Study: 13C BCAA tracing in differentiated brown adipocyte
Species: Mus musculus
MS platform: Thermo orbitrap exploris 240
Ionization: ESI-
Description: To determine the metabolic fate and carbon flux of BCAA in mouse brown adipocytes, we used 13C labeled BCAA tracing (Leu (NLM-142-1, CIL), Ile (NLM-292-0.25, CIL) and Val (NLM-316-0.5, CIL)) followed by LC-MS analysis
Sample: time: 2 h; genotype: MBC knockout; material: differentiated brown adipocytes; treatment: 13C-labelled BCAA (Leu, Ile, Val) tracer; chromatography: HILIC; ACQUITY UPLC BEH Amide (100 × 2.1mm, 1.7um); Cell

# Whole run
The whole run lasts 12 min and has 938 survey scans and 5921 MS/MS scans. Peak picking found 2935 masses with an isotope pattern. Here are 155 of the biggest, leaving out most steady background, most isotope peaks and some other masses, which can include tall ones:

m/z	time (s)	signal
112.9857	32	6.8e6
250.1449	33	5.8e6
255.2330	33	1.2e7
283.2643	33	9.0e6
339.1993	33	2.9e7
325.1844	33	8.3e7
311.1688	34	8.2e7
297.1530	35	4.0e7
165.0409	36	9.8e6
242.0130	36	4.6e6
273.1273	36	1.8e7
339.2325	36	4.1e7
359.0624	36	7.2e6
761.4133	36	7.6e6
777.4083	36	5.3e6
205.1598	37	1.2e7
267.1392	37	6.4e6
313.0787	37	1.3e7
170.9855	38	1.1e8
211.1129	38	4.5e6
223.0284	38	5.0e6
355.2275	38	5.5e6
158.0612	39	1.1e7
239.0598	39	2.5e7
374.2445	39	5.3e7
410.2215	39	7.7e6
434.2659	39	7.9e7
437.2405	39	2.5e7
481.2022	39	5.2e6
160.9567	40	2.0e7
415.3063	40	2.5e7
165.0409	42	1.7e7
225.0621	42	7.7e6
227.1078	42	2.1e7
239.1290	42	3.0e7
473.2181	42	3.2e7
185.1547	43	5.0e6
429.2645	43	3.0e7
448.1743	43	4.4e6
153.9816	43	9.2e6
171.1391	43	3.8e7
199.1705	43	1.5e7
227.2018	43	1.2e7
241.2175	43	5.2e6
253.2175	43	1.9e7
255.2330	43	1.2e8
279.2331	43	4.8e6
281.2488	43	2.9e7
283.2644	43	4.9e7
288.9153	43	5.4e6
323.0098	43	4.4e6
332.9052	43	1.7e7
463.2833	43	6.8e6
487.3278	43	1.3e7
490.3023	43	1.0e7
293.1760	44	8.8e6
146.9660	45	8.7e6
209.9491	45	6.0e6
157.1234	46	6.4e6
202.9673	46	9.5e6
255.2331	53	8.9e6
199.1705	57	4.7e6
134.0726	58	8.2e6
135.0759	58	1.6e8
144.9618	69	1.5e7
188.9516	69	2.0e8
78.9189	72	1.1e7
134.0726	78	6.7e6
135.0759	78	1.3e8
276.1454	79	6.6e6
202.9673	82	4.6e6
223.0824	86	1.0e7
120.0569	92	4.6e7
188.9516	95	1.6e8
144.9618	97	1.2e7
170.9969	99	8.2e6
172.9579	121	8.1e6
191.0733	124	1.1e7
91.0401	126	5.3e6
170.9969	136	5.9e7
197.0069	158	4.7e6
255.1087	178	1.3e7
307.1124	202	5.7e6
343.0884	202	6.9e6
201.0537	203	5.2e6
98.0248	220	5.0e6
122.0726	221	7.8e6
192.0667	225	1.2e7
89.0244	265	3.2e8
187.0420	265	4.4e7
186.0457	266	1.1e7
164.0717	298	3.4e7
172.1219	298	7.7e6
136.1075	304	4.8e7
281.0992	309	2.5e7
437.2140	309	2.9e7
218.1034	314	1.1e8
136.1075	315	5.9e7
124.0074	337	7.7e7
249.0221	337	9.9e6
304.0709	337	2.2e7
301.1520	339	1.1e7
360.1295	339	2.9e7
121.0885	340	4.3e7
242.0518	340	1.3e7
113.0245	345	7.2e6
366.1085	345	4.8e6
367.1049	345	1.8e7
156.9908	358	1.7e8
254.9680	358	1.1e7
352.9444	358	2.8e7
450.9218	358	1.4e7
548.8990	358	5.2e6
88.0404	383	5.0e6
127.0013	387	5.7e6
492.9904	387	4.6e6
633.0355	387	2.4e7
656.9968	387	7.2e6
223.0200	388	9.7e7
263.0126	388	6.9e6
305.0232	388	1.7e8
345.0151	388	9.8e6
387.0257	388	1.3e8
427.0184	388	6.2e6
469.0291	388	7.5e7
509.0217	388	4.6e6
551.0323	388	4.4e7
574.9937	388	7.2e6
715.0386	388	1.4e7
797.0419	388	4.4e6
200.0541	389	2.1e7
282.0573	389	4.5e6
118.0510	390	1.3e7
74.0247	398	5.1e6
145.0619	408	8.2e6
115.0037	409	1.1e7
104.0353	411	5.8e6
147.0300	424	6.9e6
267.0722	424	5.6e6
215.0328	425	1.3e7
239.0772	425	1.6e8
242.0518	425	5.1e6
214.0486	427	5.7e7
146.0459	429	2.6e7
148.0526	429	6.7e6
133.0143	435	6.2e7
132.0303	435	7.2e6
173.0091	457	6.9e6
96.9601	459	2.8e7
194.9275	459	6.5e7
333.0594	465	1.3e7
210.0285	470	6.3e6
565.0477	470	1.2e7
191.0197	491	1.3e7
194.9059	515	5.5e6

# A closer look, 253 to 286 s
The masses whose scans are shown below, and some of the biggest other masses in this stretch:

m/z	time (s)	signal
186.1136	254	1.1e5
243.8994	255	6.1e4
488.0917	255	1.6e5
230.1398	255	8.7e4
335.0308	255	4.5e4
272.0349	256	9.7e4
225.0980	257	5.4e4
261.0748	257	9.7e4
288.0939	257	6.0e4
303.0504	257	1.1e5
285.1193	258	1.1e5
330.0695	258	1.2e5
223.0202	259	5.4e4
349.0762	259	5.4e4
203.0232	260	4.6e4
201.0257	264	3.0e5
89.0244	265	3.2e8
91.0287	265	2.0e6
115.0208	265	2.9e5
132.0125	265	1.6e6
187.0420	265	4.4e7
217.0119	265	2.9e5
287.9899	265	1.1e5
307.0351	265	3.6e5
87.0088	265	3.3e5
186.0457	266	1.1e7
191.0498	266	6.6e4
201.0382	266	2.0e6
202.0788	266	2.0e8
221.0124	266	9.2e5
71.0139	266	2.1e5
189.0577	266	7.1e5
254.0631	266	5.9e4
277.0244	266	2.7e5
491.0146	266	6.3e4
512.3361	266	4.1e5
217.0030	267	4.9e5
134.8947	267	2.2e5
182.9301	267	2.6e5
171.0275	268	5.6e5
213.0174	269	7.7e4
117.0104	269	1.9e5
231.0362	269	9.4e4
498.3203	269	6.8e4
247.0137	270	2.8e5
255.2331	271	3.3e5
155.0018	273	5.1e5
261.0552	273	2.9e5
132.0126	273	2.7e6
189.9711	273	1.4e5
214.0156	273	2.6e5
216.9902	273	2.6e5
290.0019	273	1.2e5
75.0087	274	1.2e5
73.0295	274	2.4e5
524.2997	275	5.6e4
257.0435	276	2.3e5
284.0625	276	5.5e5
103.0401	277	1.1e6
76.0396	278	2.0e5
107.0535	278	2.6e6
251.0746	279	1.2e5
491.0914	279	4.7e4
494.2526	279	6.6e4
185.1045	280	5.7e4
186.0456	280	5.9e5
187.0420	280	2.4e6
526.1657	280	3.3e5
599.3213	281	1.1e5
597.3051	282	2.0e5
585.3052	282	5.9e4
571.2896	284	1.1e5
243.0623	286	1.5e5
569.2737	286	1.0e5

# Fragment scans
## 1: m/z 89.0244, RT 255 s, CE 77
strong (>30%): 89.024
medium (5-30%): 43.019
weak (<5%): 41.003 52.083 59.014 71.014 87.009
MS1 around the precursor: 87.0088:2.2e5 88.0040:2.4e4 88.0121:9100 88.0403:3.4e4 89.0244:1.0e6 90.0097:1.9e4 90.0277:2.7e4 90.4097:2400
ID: Composition C3H5O3-; not identified further.
Peak formulas, by exact mass:
89.024 precursor
71.014 C3H3O2- (H2O lost)
59.014 C2H3O2- (CH2O lost)
43.019 C2H3O- (CH2O2 lost)
41.003 C2HO- (CH4O2 lost)

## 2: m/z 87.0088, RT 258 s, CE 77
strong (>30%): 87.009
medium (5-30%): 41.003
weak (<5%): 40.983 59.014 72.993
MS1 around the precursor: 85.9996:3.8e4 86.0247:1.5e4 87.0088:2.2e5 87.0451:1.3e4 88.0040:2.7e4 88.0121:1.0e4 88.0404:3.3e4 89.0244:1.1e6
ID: Composition C3H3O3-; not identified further.
Peak formulas, by exact mass:
87.009 precursor
72.993 C2HO3- (CH2 lost)
59.014 C2H3O2- (CO lost)
41.003 C2HO- (CH2O2 lost)

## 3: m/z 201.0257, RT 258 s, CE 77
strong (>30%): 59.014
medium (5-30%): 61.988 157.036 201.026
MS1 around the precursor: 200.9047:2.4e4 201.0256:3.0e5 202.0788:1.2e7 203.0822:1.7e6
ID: Candidate ion formulas, none certain: C5H13O4S2- 0.12.

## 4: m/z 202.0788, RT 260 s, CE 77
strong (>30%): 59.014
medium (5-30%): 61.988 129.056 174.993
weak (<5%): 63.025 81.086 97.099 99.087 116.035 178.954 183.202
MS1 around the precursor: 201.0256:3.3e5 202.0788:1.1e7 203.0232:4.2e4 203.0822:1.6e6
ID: Unknown.

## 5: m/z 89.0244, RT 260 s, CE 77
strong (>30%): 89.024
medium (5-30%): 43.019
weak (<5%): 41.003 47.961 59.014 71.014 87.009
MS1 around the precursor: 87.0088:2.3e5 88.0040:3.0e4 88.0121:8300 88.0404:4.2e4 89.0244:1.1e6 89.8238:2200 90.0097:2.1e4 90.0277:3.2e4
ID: Composition C3H5O3-; not identified further.
Peak formulas, by exact mass:
89.024 precursor
71.014 C3H3O2- (H2O lost)
59.014 C2H3O2- (CH2O lost)
43.019 C2H3O- (CH2O2 lost)
41.003 C2HO- (CH4O2 lost)

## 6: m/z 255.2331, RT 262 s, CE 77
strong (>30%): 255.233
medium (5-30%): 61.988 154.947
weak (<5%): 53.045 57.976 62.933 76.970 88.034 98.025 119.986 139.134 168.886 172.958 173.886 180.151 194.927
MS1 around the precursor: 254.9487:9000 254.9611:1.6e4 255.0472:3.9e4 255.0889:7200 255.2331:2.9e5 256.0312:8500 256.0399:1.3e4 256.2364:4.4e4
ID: Composition C16H31O2-; not identified further.

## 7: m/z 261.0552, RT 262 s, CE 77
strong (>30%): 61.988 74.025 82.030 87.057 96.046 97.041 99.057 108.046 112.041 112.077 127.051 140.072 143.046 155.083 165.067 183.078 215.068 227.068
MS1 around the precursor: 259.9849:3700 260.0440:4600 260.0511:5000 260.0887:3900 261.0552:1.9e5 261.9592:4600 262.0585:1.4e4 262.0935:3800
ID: Composition C9H13N2O5S-; not identified further. Likely class: Carboxylic acids and derivatives.
Peak formulas, by exact mass:
227.068 C9H11N2O5- (H2S lost)
215.068 C8H11N2O5- (CH2S lost)
183.078 C8H11N2O3- (CH2O2S lost)
165.067 C8H9N2O2- (CH4O3S lost)
155.083 C7H11N2O2-
143.046 C5H7N2O3-
140.072 C7H10NO2-
127.051 C5H7N2O2-
112.077 C6H10NO-
112.041 C5H6NO2-
108.046 C6H6NO-
99.057 C4H7N2O-
97.041 C4H5N2O-
96.046 C5H6NO-
87.057 C3H7N2O-
82.030 C4H4NO-
74.025 C2H4NO2-

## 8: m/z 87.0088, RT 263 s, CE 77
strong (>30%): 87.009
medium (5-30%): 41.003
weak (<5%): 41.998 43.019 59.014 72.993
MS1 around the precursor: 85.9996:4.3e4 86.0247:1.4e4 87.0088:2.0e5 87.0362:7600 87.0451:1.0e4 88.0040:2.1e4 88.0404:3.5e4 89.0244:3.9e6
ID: Composition C3H3O3-; not identified further.
Peak formulas, by exact mass:
87.009 precursor
72.993 C2HO3- (CH2 lost)
59.014 C2H3O2- (CO lost)
43.019 C2H3O- (CO2 lost)
41.003 C2HO- (CH2O2 lost)

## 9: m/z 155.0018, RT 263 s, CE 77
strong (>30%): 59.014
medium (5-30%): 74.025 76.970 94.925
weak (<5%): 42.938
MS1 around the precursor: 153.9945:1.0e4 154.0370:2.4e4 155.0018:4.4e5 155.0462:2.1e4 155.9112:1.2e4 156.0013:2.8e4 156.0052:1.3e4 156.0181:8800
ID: Ion formula probably C3H7O5S-. This scan alone may not settle the call.
Peak formulas, by exact mass:
76.970 CHO2S- (C2H6O3 lost)
59.014 C2H3O2- (CH4O3S lost)

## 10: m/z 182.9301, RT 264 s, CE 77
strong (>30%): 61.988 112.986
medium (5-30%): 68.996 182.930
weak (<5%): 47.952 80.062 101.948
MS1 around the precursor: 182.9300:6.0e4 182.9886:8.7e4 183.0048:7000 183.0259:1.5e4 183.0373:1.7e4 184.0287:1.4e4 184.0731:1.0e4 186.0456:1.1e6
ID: Reads as inorganic or metal-containing ion. The spectrum may be mixed.

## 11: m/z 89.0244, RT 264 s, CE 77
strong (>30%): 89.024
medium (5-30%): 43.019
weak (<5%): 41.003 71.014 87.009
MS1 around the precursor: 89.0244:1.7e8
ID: Composition C3H5O3-; not identified further.
Peak formulas, by exact mass:
89.024 precursor
43.019 C2H3O- (CH2O2 lost)
41.003 C2HO- (CH4O2 lost)

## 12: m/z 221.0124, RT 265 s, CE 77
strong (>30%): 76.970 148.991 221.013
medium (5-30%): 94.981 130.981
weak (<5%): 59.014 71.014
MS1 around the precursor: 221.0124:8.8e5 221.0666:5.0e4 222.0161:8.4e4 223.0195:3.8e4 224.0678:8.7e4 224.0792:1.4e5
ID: Ion C7H9O6S-; neutral C7H10O6S, RDBE 3; structure open.
Peak formulas, by exact mass:
221.013 precursor
148.991 C4H5O4S- (C3H4O2 lost)
130.981 C4H3O3S- (C3H6O3 lost)
94.981 CH3O3S-
76.970 CHO2S-

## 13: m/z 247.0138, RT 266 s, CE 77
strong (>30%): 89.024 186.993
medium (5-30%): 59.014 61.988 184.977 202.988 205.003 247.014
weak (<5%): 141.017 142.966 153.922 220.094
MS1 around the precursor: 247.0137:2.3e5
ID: Neutral losses: C2H2O to 205.003, C2H4O2 to 186.993. Low-mass fragments fit 89.024 C3H5O3-, 59.014 C2H3O2-. Possible markers: 89.024 (lactate).

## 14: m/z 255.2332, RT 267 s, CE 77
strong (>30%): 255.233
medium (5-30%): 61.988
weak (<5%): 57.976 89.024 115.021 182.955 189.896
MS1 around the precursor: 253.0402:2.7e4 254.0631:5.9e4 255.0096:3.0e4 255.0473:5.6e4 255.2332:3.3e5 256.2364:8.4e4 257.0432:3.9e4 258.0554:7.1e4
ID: Composition C16H31O2-; not identified further. This scan alone may not settle the call.

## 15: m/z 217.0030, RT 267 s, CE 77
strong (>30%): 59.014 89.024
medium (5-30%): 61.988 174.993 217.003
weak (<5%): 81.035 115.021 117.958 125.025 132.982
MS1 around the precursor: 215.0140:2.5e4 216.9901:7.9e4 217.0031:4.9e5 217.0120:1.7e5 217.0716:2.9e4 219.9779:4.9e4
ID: Neutral losses: C2H2O to 174.993. Low-mass fragments fit 89.024 C3H5O3-, 59.014 C2H3O2-. Possible markers: 89.024 (lactate).

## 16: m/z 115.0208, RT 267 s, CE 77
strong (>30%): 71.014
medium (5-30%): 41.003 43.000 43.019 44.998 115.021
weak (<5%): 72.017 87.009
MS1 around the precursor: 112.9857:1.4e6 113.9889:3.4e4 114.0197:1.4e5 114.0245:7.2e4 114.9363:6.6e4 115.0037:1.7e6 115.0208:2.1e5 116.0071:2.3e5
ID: Low-mass fragments fit 43.019 C2H3O-, 41.003 C2HO-. The spectrum may be mixed.

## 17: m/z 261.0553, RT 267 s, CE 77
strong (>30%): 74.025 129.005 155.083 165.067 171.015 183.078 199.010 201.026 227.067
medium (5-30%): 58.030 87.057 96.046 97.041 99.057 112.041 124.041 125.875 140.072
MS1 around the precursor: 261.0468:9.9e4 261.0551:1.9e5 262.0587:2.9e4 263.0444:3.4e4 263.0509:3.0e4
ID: Composition C9H13N2O5S-; not identified further. Likely class: Carboxylic acids and derivatives.
Peak formulas, by exact mass:
227.067 C9H11N2O5- (H2S lost)
183.078 C8H11N2O3- (CH2O2S lost)
165.067 C8H9N2O2- (CH4O3S lost)
155.083 C7H11N2O2-
140.072 C7H10NO2-
124.041 C6H6NO2-
112.041 C5H6NO2-
99.057 C4H7N2O-
97.041 C4H5N2O-
96.046 C5H6NO-
87.057 C3H7N2O-
74.025 C2H4NO2-
58.030 C2H4NO-

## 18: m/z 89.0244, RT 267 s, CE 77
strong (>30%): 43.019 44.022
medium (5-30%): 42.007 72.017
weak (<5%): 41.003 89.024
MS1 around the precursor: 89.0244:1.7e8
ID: Composition C3H5O3-; not identified further. Some main peaks are unassigned, so the spectrum may be mixed.

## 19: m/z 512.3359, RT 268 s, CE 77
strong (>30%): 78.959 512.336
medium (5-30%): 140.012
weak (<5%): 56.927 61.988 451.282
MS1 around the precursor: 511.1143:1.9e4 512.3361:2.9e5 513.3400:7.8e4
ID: Level 4: C24H51NO8P-.
Peak formulas, by exact mass:
512.336 precursor
140.012 C2H7NO4P-
78.959 O3P-

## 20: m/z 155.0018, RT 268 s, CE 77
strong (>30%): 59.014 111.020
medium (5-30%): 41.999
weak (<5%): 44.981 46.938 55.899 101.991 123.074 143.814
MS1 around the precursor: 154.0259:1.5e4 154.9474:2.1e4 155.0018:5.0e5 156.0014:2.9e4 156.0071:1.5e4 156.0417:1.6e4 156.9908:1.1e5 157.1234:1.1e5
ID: Ion formula probably C3H7O5S-. This scan alone may not settle the call.
Peak formulas, by exact mass:
59.014 C2H3O2- (CH4O3S lost)
44.981 CHS-

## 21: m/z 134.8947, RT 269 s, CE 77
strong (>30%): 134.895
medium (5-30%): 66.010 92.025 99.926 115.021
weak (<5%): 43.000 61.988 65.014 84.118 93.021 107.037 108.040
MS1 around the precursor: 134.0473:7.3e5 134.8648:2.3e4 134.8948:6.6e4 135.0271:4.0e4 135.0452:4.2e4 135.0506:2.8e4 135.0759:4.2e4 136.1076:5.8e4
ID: No confident match or formula. The spectrum may be mixed.

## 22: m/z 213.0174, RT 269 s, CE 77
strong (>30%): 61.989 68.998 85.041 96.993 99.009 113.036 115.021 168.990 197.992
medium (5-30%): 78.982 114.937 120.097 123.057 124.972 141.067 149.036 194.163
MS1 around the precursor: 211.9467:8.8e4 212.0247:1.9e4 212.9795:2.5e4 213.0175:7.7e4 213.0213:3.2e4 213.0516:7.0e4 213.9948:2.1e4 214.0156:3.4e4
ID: Low-mass fragments fit 99.009 C4H3O3-, 85.041 C3H5N2O-. The spectrum may be mixed.

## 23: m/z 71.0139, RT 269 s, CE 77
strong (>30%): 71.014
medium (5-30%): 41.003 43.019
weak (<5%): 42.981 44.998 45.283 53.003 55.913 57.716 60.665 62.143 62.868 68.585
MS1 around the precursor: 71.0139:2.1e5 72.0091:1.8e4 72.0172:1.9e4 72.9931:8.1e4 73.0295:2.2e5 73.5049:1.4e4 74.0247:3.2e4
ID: Composition C3H3O2-; not identified further. May be an in-source fragment.
Peak formulas, by exact mass:
71.014 precursor
53.003 C3HO- (H2O lost)
44.998 CHO2- (C2H2 lost)
43.019 C2H3O- (CO lost)
41.003 C2HO- (CH2O lost)

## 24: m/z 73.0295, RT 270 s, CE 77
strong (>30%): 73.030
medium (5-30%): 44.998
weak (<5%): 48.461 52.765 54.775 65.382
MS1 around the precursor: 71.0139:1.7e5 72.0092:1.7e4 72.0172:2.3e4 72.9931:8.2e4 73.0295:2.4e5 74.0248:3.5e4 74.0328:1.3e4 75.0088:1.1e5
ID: Composition C3H5O2-; not identified further. This scan alone may not settle the call.
Peak formulas, by exact mass:
73.030 precursor
44.998 CHO2- (C2H4 lost)
Possible structures for C3H6O2 [M-H]- (probability):
propionate, CCC(=O)O: 0.10
Hydroxyacetone, CC(=O)CO: 0.03
none of these: 0.87

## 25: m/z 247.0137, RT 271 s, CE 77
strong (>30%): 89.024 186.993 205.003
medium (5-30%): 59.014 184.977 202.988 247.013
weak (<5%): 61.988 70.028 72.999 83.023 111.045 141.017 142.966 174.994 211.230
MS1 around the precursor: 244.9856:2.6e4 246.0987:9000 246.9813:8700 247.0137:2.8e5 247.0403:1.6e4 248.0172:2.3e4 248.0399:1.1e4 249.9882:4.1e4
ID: Neutral losses: C2H2O to 205.003, C2H4O2 to 186.993. Candidate ion formulas, none certain: C5H13O7P2- 0.58. Top candidate: [M-H]- of C5H14O7P2. Under C5H13O7P2-: peaks explained: 205.003 C3H11O6P2-, 202.988 C3H9O6P2-, 186.993 C3H9O5P2-, 184.977 C3H7O5P2-, 89.024 C3H5O3-, 59.014 C2H3O2-.

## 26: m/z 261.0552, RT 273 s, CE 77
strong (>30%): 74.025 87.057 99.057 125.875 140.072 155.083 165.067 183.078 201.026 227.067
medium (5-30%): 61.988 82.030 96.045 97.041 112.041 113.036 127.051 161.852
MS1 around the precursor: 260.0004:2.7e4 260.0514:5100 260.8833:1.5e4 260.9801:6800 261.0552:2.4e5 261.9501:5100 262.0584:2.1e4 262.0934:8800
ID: Composition C9H13N2O5S-; not identified further. Likely class: Carboxylic acids and derivatives.
Peak formulas, by exact mass:
227.067 C9H11N2O5- (H2S lost)
183.078 C8H11N2O3- (CH2O2S lost)
165.067 C8H9N2O2- (CH4O3S lost)
155.083 C7H11N2O2-
140.072 C7H10NO2-
127.051 C5H7N2O2-
113.036 C4H5N2O2-
112.041 C5H6NO2-
99.057 C4H7N2O-
97.041 C4H5N2O-
96.045 C5H6NO-
87.057 C3H7N2O-
82.030 C4H4NO-
74.025 C2H4NO2-

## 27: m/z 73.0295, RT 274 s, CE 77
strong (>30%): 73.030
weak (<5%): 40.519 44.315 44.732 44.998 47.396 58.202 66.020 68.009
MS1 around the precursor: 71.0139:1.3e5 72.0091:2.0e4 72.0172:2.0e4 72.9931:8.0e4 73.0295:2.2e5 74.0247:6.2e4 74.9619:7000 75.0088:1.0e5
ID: Composition C3H5O2-; not identified further.

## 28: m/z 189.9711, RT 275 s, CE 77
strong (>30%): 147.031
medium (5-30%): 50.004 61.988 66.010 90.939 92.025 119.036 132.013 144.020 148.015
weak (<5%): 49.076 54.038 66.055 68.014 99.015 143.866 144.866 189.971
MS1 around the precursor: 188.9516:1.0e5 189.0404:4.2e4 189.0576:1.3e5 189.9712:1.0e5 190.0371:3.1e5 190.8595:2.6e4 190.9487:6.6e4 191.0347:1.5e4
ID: No annotation. The spectrum may be mixed.

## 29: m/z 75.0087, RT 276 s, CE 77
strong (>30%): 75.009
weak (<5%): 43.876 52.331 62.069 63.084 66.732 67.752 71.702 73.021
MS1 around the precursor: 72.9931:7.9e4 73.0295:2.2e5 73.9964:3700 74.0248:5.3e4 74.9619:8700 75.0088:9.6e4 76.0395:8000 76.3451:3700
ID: Composition C2H3O3-; not identified further.

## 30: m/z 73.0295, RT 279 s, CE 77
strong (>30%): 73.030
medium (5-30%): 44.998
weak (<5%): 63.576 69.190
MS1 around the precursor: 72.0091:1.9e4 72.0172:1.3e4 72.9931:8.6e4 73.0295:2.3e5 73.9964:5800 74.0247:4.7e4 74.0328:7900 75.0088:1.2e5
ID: Composition C3H5O2-; not identified further. This scan alone may not settle the call.
Peak formulas, by exact mass:
73.030 precursor
44.998 CHO2- (C2H4 lost)
Possible structures (probability):
propionate, CCC(=O)O as [M-H]-: 0.10
Hydroxyacetone, CC(=O)CO as [M-H]-: 0.05
Glycerol, OCC(O)CO as [M-H-H2O]-: 0.03
Methyl acetate, COC(C)=O as [M-H]-: 0.03
none of these: 0.79

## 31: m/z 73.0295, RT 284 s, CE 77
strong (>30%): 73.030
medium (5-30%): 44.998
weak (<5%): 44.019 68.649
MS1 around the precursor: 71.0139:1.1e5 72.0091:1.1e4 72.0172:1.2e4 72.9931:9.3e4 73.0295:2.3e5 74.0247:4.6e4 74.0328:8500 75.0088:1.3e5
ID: Composition C3H5O2-; not identified further. This scan alone may not settle the call.
Peak formulas, by exact mass:
73.030 precursor
44.998 CHO2- (C2H4 lost)
Possible structures for C3H6O2 [M-H]- (probability):
propionate, CCC(=O)O: 0.09
Hydroxyacetone, CC(=O)CO: 0.04
none of these: 0.87

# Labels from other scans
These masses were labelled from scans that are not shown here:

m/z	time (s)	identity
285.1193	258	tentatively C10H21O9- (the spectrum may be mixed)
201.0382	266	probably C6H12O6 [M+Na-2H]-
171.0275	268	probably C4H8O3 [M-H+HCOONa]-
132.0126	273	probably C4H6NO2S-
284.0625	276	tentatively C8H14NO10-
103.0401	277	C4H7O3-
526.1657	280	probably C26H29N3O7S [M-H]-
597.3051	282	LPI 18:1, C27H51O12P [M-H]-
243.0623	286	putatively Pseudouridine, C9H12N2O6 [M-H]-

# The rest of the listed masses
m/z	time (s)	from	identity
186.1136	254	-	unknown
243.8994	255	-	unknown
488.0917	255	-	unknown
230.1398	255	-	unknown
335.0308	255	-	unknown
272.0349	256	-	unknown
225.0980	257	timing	probably [M-H]- of the molecule that gives 285.1193 (tentatively C8H18O7)
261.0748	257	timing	probably [M+Cl]- of the molecule that gives 285.1193 (tentatively C8H18O7)
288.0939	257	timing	probably [M+NO3]- of the molecule that gives 285.1193 (tentatively C8H18O7)
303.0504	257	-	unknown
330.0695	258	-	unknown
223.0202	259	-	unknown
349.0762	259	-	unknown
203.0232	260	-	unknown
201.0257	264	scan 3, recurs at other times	unknown (perhaps background, or a peak's tail)
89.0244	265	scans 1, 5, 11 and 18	C3H5O3-
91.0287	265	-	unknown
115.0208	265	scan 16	unknown
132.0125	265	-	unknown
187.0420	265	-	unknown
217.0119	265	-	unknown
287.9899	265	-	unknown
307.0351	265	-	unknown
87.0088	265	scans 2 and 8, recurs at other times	C3H3O3- (perhaps background, or a peak's tail)
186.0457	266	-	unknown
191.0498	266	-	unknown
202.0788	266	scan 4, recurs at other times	unknown (perhaps background, or a peak's tail)
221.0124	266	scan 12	C7H9O6S-
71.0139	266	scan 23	C3H3O2-
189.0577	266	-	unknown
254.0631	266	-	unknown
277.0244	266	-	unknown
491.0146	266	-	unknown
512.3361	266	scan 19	C24H51NO8P-
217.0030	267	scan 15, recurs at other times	unknown (perhaps background, or a peak's tail)
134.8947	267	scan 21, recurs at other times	unknown (perhaps background, or a peak's tail)
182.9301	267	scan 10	probably an inorganic or metal-containing ion
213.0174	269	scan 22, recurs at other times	unknown (perhaps background, or a peak's tail)
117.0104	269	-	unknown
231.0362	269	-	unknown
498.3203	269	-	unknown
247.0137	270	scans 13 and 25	unknown
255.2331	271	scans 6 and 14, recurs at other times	probably C16H31O2- (perhaps background, or a peak's tail)
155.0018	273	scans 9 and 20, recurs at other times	tentatively C3H7O5S- (perhaps background, or a peak's tail)
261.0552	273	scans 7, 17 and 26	C9H13N2O5S-
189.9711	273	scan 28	unknown
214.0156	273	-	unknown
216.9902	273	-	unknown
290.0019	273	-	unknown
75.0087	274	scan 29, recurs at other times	probably C2H3O3- (perhaps background, or a peak's tail)
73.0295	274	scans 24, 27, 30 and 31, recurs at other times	probably C3H5O2- (perhaps background, or a peak's tail)
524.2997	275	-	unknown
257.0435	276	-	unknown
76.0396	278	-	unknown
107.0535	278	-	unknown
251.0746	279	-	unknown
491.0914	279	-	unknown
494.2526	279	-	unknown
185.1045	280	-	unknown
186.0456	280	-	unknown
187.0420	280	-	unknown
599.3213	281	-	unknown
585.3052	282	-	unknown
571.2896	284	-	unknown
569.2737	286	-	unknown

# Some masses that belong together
- At 258 s, 4 masses probably come from one molecule, C8H18O7: 285.1193 [M+CH3COO]-, 225.0980 [M-H]-, 261.0748 [M+Cl]- and 288.0939 [M+NO3]-.